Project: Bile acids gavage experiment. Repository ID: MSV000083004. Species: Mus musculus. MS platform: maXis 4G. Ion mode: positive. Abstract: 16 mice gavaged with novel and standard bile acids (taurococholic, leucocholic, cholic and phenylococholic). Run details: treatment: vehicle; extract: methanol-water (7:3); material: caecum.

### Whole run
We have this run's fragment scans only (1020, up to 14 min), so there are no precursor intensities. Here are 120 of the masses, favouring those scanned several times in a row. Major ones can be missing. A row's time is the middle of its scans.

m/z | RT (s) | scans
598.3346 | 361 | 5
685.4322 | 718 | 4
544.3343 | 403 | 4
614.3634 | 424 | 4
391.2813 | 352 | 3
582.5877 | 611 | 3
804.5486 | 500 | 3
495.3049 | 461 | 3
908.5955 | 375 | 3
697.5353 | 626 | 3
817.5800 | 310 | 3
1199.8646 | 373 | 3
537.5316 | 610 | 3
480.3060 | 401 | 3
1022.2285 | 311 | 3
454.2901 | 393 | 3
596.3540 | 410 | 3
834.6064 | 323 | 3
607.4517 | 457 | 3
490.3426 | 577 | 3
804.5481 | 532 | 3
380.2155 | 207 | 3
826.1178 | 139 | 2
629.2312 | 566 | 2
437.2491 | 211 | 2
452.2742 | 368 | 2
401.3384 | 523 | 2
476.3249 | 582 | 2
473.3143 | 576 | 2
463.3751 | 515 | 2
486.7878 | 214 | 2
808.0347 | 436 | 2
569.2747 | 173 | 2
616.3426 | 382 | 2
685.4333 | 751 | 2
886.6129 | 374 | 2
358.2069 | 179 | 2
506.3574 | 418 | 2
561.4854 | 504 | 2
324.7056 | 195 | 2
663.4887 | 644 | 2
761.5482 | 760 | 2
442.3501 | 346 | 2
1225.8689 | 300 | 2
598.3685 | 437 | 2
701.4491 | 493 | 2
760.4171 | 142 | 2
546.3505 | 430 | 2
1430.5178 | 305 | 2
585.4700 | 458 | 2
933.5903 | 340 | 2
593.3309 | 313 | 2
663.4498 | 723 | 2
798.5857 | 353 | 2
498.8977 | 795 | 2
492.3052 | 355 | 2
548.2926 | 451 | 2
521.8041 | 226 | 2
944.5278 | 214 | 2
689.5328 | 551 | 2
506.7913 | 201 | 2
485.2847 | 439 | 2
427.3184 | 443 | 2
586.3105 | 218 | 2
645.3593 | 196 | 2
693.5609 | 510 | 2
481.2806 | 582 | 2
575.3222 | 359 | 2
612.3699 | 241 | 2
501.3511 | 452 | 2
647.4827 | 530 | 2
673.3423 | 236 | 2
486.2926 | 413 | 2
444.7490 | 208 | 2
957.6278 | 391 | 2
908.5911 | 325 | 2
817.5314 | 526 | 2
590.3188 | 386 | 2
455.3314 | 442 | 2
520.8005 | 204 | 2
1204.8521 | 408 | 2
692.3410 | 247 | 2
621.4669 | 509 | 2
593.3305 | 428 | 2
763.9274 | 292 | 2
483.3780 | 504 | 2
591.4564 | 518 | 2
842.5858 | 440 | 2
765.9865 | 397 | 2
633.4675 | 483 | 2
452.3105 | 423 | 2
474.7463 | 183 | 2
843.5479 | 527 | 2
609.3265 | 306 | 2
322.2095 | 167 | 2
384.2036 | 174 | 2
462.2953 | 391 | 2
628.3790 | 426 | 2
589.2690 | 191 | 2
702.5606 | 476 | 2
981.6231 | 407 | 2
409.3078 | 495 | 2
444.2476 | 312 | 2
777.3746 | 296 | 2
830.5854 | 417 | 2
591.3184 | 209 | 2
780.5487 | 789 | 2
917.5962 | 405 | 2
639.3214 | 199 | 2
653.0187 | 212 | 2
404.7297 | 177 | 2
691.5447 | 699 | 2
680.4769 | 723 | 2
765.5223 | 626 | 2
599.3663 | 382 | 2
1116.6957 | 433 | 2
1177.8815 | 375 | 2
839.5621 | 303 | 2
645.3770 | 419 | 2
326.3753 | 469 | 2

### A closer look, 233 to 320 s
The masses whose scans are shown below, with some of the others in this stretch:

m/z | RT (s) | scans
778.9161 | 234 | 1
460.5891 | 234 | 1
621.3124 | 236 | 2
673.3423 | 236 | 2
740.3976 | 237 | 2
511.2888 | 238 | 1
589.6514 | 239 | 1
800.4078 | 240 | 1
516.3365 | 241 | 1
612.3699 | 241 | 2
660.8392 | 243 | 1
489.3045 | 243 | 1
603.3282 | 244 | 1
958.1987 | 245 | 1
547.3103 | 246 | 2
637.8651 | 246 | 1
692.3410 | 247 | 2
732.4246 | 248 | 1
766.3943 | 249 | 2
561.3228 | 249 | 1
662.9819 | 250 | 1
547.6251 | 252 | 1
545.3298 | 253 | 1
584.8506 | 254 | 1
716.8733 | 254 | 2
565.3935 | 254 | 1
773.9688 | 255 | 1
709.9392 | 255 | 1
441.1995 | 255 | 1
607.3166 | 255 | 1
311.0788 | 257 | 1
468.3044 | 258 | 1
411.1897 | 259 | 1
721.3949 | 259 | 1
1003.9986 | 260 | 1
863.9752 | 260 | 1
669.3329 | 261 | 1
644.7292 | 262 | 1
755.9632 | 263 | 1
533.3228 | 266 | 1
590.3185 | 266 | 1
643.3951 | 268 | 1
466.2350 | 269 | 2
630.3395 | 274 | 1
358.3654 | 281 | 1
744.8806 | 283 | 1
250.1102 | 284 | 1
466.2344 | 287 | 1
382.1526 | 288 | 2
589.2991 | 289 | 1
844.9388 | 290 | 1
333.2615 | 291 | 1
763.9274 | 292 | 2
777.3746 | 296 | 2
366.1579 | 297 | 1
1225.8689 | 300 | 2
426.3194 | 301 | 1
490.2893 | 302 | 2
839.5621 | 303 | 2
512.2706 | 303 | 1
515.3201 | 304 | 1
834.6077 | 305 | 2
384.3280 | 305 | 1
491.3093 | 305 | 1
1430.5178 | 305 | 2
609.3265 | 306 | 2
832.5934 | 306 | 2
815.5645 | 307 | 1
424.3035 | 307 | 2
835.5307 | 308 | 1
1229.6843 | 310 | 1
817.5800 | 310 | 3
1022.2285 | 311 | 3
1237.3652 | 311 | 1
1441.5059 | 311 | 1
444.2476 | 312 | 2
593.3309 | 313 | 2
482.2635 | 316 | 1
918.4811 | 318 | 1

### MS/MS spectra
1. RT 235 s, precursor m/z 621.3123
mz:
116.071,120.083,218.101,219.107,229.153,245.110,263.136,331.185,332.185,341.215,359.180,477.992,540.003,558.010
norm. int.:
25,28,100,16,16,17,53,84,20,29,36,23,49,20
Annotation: C30H45N4O10+; most likely C30H44N4O10 as [M+H]+. No structure assigned. A better scan would help confirm this.
Annotated peaks: 116.071 C5H10NO2+; 245.110 C5H17N4O7+; 263.136 C9H19N4O5+

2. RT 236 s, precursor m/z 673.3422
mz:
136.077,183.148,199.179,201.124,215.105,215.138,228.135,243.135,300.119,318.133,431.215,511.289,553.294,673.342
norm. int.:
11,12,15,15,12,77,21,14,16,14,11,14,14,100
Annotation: Tentative composition C32H50N4NaO10+. This ion alone may not settle the call.
Annotated peaks: 183.148 C8H20N2NaO+; 201.124 C9H17N2O3+; 215.105 C12H16NaO2+; 215.138 C8H20N2NaO3+; 228.135 C10H18N3O3+; 243.135 C11H19N2O4+; 318.133 C15H21NNaO5+; 553.294 C31H41N2O7+; 673.342 C32H50N4NaO10+ precursor

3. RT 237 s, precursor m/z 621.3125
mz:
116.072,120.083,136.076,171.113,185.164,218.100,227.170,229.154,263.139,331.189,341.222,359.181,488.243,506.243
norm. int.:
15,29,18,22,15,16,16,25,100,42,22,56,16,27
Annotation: C30H45N4O10+; most likely C30H44N4O10 as [M+H]+. No structure assigned. A better scan would help confirm this.
Annotated peaks: 116.072 C5H10NO2+; 136.076 C8H10NO+; 171.113 C8H15N2O2+; 229.154 C11H21N2O3+; 263.139 C14H19N2O3+; 331.189 C18H25N3O3+•; 341.222 C21H29N2O2+; 359.181 C16H27N2O7+; 506.243 C29H34N2O6+•

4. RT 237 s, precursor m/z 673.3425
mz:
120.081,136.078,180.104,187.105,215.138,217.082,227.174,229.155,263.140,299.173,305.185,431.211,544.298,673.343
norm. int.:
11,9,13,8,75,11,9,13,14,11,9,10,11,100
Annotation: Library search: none. Formula: undetermined. Small ions: 120.081 C8H10N+.

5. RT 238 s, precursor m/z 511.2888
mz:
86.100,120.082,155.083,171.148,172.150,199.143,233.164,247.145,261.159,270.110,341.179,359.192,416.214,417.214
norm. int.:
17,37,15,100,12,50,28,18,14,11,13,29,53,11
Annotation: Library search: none. Formula: undetermined.

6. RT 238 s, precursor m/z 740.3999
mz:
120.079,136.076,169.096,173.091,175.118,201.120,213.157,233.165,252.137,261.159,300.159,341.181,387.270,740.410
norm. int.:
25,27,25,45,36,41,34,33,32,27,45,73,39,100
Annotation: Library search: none. Formula: undetermined. Small ions: 136.076 C8H10NO+. Often a marker: 136.076 (tyrosine immonium); isomers are possible.

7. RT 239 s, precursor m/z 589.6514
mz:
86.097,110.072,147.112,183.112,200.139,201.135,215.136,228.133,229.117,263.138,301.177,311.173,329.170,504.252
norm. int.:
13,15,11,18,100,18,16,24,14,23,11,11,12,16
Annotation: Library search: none. Formula: undetermined. Small ions: 86.097 C5H12N+.

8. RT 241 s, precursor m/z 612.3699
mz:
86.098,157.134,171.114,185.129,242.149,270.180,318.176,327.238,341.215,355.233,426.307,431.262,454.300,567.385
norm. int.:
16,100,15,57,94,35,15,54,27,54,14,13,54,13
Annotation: Tentative composition C28H50N7O8+. A better scan would help confirm this.
Annotated peaks: 86.098 C5H12N+; 157.134 C8H17N2O+; 185.129 C9H17N2O2+; 270.180 C11H22N6O2+•; 318.176 C12H24N5O5+; 341.215 C11H29N6O6+; 431.262 C18H35N6O6+; 454.300 C17H40N7O7+

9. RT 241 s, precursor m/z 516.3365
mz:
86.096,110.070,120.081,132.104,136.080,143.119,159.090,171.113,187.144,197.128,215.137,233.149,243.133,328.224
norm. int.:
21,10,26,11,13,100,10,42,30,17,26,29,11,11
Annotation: C24H46N5O7+; most likely C24H45N5O7 as [M+H]+. No structure assigned.
Annotated peaks: 120.081 C8H10N+; 143.119 C7H15N2O+; 171.113 C8H15N2O2+; 187.144 C9H19N2O2+; 243.133 C9H17N5O3+•; 328.224 C16H30N3O4+

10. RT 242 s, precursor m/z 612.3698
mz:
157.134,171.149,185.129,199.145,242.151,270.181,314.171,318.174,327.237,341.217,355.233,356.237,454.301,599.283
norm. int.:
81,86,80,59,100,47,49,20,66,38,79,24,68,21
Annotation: Tentative composition C28H50N7O8+. A better scan would help confirm this.
Annotated peaks: 157.134 C8H17N2O+; 171.149 C9H19N2O+; 185.129 C9H17N2O2+; 199.145 C10H19N2O2+; 242.151 C11H20N3O3+; 318.174 C7H24N7O7+; 327.237 C11H31N6O5+; 454.301 C17H40N7O7+

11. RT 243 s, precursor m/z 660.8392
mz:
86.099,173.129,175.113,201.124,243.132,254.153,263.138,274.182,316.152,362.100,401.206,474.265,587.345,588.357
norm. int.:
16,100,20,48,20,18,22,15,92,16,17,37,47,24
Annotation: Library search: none. Formula: undetermined.

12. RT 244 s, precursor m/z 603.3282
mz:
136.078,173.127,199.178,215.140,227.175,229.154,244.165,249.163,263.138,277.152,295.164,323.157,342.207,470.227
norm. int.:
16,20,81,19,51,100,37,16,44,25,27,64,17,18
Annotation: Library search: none. Formula: undetermined.

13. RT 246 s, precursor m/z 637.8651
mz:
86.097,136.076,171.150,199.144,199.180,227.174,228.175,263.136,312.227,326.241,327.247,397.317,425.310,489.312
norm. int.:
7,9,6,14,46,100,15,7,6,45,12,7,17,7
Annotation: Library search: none. Formula: undetermined. Small ions: 171.150 C9H19N2O+, 136.076 C8H10NO+, 86.097 C5H12N+.

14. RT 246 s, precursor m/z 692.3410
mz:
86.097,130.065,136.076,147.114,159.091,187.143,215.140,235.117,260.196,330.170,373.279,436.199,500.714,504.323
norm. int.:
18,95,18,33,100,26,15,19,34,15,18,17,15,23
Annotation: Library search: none. Formula: undetermined. Small ions: 136.076 C8H10NO+, 130.065 C9H8N+, 86.097 C5H12N+. Often a marker: 136.076 (tyrosine immonium), 130.065 (indole methylene), 86.097 (leucine or isoleucine immonium); isomers are possible.

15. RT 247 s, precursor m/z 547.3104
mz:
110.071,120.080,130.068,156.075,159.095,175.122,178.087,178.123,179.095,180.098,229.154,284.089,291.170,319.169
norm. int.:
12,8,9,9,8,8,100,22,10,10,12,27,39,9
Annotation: C28H43N4O7+; most likely C28H42N4O7 as [M+H]+. No structure assigned. A better scan would help confirm this.
Annotated peaks: 110.071 C5H8N3+; 178.087 C10H12NO2+; 178.123 C11H16NO+; 179.095 C10H13NO2+•; 180.098 C5H14N3O4+; 284.089 C11H14N3O6+; 291.170 C16H23N2O3+

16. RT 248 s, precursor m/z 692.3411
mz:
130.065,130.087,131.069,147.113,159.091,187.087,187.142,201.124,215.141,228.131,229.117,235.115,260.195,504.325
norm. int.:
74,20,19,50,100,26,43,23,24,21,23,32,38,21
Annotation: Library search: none. Formula: undetermined. Small ions: 147.113 C6H15N2O2+, 130.065 C9H8N+. Often a marker: 130.065 (indole methylene); isomers are possible.

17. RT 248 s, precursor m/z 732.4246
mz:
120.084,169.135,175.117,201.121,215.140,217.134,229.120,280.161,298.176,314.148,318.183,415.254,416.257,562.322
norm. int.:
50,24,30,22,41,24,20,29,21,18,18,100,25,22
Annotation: C36H58N7O9+; most likely C36H57N7O9 as [M+H]+. No structure assigned. A better scan would help confirm this.
Annotated peaks: 169.135 C9H17N2O+; 215.140 C10H19N2O3+; 217.134 C13H17N2O+; 229.120 C11H13N6+; 314.148 C12H20N5O5+

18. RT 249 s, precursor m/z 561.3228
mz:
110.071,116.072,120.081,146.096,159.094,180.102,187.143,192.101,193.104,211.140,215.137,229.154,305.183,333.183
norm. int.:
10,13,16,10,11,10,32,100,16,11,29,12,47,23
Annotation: C29H45N4O7+; most likely C29H44N4O7 as [M+H]+. No structure assigned. A better scan would help confirm this.
Annotated peaks: 110.071 C5H8N3+; 120.081 C8H10N+; 180.102 C10H14NO2+; 211.140 C6H19N4O4+; 229.154 C11H21N2O3+; 305.183 C12H25N4O5+; 333.183 C18H25N2O4+

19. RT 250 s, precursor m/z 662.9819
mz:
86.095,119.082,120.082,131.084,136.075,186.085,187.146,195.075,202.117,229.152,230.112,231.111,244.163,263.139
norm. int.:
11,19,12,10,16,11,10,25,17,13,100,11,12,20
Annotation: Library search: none. Formula: undetermined. Small ions: 120.082 C8H10N+, 119.082 C4H11N2O2+.

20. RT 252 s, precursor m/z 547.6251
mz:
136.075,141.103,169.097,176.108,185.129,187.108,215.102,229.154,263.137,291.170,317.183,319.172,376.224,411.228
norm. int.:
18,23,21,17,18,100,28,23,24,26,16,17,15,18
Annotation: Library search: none. Formula: undetermined.

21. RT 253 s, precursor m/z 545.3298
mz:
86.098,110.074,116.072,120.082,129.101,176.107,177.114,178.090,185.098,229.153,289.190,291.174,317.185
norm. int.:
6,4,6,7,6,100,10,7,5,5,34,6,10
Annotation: C29H45N4O6+; most likely C29H44N4O6 as [M+H]+. No structure assigned.
Annotated peaks: 116.072 C5H10NO2+

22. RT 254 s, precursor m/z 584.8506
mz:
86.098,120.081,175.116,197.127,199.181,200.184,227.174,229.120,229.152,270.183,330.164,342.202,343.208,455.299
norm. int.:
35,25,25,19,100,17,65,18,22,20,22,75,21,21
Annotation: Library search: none. Formula: undetermined. Small ions: 120.081 C8H10N+. Often a marker: 120.081 (phenylalanine immonium); isomers are possible.

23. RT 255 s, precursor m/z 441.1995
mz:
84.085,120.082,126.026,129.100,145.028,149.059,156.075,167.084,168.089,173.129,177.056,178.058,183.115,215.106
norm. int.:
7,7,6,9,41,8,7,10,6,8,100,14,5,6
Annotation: [M+H]+ of C24H28N2O6; probably Diferuloyl putrescine, COc1cc(C=CC(=O)NCCCCNC(=O)C=Cc2ccc(O)c(OC)c2)ccc1O or a near isomer.
Ranked candidates for C24H28N2O6 [M+H]+: Diferuloyl putrescine, COc1cc(C=CC(=O)NCCCCNC(=O)C=Cc2ccc(O)c(OC)c2)ccc1O: 0.47; none of these: 0.53
Annotated peaks: 120.082 C8H10N+; 145.028 C9H5O2+; 173.129 C8H17N2O2+; 177.056 C10H9O3+; 215.106 C14H15O2+

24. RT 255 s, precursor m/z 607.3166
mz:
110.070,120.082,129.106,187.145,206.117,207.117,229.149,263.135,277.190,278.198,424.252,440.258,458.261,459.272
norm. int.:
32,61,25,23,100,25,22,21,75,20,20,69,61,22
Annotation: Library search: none. Formula: undetermined.

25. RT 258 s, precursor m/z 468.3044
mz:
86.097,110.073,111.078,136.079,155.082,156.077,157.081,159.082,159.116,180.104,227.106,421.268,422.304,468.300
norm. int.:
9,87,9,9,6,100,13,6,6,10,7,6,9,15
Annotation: Tentative composition C24H42N3O6+.
Annotated peaks: 86.097 C5H12N+; 155.082 C7H11N2O2+; 156.077 C6H10N3O2+; 422.304 C23H40N3O4+ (CH2O2 lost)

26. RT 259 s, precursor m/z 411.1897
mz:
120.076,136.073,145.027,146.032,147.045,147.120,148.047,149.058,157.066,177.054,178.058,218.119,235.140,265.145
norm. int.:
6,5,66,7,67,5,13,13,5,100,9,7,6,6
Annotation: Ion formula C23H27N2O5+; adduct and structure open. A better scan would help confirm this.

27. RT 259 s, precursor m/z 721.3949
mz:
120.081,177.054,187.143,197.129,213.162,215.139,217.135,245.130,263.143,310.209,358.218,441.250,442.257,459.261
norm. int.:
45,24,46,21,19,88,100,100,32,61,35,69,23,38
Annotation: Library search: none. Formula: undetermined. Small ions: 120.081 C8H10N+. Often a marker: 120.081 (phenylalanine immonium); isomers are possible.

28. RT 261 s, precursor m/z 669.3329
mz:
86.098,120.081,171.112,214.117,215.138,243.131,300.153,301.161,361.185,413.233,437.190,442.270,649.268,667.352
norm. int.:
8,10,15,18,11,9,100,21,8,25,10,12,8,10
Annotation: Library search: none. Formula: undetermined. Small ions: 120.081 C8H10N+.

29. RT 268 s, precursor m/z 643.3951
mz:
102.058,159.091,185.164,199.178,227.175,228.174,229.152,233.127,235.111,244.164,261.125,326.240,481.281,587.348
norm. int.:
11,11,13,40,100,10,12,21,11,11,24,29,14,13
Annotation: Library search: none. Formula: undetermined. Small ions: 159.091 C10H11N2+.

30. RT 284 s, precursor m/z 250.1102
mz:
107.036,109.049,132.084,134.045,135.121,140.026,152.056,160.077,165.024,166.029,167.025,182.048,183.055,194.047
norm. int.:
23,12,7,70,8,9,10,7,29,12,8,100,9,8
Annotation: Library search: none. Candidate ion formulas, none certain: C10H20NO4S+ 0.21. Losses from the precursor: C5H8 to 182.048. Small ions: 109.049 C3H9O4+.

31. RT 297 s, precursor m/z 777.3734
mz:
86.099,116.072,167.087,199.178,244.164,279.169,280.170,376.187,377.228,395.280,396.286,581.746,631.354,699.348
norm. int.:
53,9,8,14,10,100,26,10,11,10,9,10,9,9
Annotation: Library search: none. Formula: undetermined. Small ions: 167.087 C13H11+.

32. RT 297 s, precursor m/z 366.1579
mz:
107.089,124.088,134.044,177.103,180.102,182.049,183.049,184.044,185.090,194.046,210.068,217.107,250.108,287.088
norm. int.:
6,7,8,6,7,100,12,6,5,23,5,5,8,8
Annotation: Tentative composition C16H24N5O3S+.
Ranked candidates for C16H23N5O3S [M+H]+: CSc1nc(NCC=C(C)C)c2ncn(C3OC(CO)CC3O)c2n1 (in silico): 0.11; none of these: 0.89
Annotated peaks: 177.103 C10H13N2O+; 180.102 C10H14NO2+; 182.049 C6H8N5S+; 184.044 C8H10NO2S+; 250.108 C14H12N5+

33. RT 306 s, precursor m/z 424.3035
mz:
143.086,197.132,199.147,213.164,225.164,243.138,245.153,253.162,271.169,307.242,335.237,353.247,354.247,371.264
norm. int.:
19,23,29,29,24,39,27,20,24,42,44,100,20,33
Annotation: Tentatively 7-Ketodeoxycholic acid, CC(CCC(=O)O)C1CCC2C3C(=O)CC4CC(O)CCC4(C)C3CC(O)C12C (C24H38O5, [M+NH4]+).

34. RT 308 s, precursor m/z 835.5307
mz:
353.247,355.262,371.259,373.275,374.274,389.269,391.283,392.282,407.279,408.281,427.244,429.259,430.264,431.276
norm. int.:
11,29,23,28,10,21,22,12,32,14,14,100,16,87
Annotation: Appears at about the same time as scan 33, and the two masses fit one molecule, C24H38O5, as [M+NH4]+ there and [2M+Na]+ here. So this ion is probably C48H76NaO10+.
Annotated peaks: 355.262 C22H36NaO2+; 373.275 C24H37O3+; 391.283 C22H40NaO4+; 429.259 C33H33+

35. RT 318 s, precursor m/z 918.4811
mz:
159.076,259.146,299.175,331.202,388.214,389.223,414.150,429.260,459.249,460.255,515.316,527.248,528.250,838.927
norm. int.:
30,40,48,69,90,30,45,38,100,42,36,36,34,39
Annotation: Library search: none. Formula: undetermined. Small ions: 159.076 C6H11N2O3+.

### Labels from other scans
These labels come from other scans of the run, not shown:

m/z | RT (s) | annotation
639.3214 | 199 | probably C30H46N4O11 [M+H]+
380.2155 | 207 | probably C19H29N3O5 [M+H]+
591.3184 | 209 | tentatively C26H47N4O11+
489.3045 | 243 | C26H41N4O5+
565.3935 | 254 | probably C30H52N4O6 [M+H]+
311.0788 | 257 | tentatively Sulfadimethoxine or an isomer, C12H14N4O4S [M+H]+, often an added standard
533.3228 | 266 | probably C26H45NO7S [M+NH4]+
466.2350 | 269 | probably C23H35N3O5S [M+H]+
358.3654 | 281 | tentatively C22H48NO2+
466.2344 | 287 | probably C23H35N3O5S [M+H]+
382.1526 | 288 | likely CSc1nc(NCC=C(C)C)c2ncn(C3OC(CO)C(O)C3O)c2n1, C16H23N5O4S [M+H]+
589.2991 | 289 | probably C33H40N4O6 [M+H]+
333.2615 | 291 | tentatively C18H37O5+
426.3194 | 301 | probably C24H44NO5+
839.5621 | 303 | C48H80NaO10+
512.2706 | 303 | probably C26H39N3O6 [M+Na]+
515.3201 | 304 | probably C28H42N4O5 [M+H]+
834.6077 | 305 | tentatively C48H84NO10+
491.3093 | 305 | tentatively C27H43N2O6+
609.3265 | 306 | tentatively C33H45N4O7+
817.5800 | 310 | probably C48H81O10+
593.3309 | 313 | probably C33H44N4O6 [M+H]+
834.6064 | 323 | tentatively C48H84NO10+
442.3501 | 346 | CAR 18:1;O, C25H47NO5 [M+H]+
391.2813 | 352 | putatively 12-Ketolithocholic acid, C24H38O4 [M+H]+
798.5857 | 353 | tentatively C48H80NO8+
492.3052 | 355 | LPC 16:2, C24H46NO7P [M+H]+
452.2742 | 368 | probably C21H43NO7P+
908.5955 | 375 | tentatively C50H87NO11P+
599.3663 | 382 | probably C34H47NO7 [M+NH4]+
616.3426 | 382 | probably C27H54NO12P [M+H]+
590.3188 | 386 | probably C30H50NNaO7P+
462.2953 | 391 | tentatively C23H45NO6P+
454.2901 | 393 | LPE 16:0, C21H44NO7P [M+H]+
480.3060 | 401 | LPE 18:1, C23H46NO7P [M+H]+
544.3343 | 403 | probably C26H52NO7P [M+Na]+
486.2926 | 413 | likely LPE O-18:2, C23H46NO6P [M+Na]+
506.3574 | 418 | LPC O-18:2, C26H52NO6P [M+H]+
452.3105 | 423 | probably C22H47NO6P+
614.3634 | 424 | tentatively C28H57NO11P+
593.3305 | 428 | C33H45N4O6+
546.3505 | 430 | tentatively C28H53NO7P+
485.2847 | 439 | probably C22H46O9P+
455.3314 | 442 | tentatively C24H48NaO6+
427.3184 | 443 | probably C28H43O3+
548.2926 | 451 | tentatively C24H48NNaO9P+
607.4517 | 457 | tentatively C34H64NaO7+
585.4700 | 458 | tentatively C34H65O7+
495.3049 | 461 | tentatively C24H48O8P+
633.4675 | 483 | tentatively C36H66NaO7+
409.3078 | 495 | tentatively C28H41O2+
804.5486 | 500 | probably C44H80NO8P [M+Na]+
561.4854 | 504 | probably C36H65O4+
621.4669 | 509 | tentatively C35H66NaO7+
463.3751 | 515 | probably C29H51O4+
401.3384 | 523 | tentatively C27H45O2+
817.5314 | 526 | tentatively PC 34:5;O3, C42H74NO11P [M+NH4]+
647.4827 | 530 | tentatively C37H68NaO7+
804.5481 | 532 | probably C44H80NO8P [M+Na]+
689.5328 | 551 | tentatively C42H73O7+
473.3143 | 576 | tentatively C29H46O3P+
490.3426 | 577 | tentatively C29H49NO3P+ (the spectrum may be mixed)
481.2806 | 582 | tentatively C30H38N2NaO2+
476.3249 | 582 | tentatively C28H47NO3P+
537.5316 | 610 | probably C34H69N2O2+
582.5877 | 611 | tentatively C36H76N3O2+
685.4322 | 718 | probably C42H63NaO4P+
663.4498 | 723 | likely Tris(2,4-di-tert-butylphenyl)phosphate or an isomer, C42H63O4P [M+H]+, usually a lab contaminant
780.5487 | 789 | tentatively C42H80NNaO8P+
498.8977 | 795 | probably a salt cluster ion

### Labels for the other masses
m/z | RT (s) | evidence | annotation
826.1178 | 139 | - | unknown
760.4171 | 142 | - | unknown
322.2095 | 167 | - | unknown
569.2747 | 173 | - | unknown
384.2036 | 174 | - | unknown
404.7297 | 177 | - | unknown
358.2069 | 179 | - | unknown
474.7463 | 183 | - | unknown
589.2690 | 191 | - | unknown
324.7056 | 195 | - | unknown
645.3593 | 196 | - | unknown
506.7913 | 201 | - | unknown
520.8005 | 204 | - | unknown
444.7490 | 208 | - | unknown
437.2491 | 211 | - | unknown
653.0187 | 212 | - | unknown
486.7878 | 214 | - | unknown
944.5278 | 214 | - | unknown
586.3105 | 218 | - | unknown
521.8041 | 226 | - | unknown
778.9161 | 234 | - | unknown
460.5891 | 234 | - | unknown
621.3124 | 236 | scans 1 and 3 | probably C30H44N4O10 [M+H]+
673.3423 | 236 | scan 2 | tentatively C32H50N4NaO10+
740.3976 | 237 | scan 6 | unknown
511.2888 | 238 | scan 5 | unknown
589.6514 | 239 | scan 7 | unknown
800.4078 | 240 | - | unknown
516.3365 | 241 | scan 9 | probably C24H45N5O7 [M+H]+
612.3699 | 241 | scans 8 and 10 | tentatively C28H50N7O8+
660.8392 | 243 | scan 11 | unknown
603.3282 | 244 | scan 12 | unknown
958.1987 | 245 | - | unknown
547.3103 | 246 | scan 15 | probably C28H42N4O7 [M+H]+
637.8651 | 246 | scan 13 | unknown
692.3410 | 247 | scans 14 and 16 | unknown
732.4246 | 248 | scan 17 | probably C36H57N7O9 [M+H]+
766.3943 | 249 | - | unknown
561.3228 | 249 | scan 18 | probably C29H44N4O7 [M+H]+
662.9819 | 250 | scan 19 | unknown
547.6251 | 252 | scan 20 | unknown
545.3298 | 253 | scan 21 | probably C29H44N4O6 [M+H]+
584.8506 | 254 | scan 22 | unknown
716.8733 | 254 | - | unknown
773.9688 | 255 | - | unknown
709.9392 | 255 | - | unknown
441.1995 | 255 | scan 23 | likely Diferuloyl putrescine or an isomer, C24H28N2O6 [M+H]+
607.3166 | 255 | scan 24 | unknown
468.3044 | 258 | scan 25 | tentatively C24H42N3O6+
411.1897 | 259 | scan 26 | probably C23H27N2O5+
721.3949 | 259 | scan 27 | unknown
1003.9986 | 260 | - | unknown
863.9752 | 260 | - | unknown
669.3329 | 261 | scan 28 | unknown
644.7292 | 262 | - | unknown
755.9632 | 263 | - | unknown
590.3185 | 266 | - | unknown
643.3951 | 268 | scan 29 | unknown
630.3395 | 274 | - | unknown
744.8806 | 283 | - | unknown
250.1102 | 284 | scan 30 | unknown
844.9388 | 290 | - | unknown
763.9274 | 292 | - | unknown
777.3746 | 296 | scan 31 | unknown
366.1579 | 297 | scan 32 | tentatively C16H24N5O3S+
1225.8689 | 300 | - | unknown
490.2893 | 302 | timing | probably [M+H]+ of the molecule that gives 512.2706 (C26H39N3O6)
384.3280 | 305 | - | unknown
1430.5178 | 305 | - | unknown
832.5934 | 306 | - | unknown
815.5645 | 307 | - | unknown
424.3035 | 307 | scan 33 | tentatively 7-Ketodeoxycholic acid, C24H38O5 [M+NH4]+
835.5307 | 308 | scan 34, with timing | probably [2M+Na]+ of the molecule that gives 424.3035 (tentatively 7-Ketodeoxycholic acid)
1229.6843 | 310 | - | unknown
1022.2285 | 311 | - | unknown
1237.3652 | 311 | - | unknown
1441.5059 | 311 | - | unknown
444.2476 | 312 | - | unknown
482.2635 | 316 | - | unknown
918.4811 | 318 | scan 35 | unknown
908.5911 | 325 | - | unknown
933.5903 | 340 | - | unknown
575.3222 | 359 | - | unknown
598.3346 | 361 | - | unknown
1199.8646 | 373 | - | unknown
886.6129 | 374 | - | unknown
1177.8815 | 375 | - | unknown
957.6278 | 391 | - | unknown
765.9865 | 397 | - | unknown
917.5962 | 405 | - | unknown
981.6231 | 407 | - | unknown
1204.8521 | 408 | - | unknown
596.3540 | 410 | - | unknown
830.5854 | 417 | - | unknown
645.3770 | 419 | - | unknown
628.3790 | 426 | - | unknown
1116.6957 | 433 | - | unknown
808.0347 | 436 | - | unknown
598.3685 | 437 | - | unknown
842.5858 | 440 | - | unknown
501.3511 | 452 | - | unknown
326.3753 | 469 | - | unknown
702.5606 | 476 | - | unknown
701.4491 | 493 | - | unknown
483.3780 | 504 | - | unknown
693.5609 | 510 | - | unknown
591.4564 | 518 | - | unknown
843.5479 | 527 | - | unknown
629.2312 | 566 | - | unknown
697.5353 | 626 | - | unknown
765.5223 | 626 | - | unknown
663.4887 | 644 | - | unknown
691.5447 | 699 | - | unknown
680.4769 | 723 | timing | probably [M+NH4]+ of the molecule that gives 663.4498 (likely Tris(2,4-di-tert-butylphenyl)phosphate or an isomer), usually a lab contaminant
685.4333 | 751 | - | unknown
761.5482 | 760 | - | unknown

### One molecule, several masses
- At 303 s, 2 masses probably come from one molecule, C26H39N3O6: 512.2706 [M+Na]+ and 490.2893 [M+H]+.
- At 307 s, 2 masses probably come from one molecule, tentatively 7-Ketodeoxycholic acid (C24H38O5): 424.3035 [M+NH4]+ and 835.5307 [2M+Na]+.
- At 723 s, 2 masses probably come from one molecule, likely Tris(2,4-di-tert-butylphenyl)phosphate or an isomer (C42H63O4P), usually a lab contaminant: 663.4498 [M+H]+ and 680.4769 [M+NH4]+.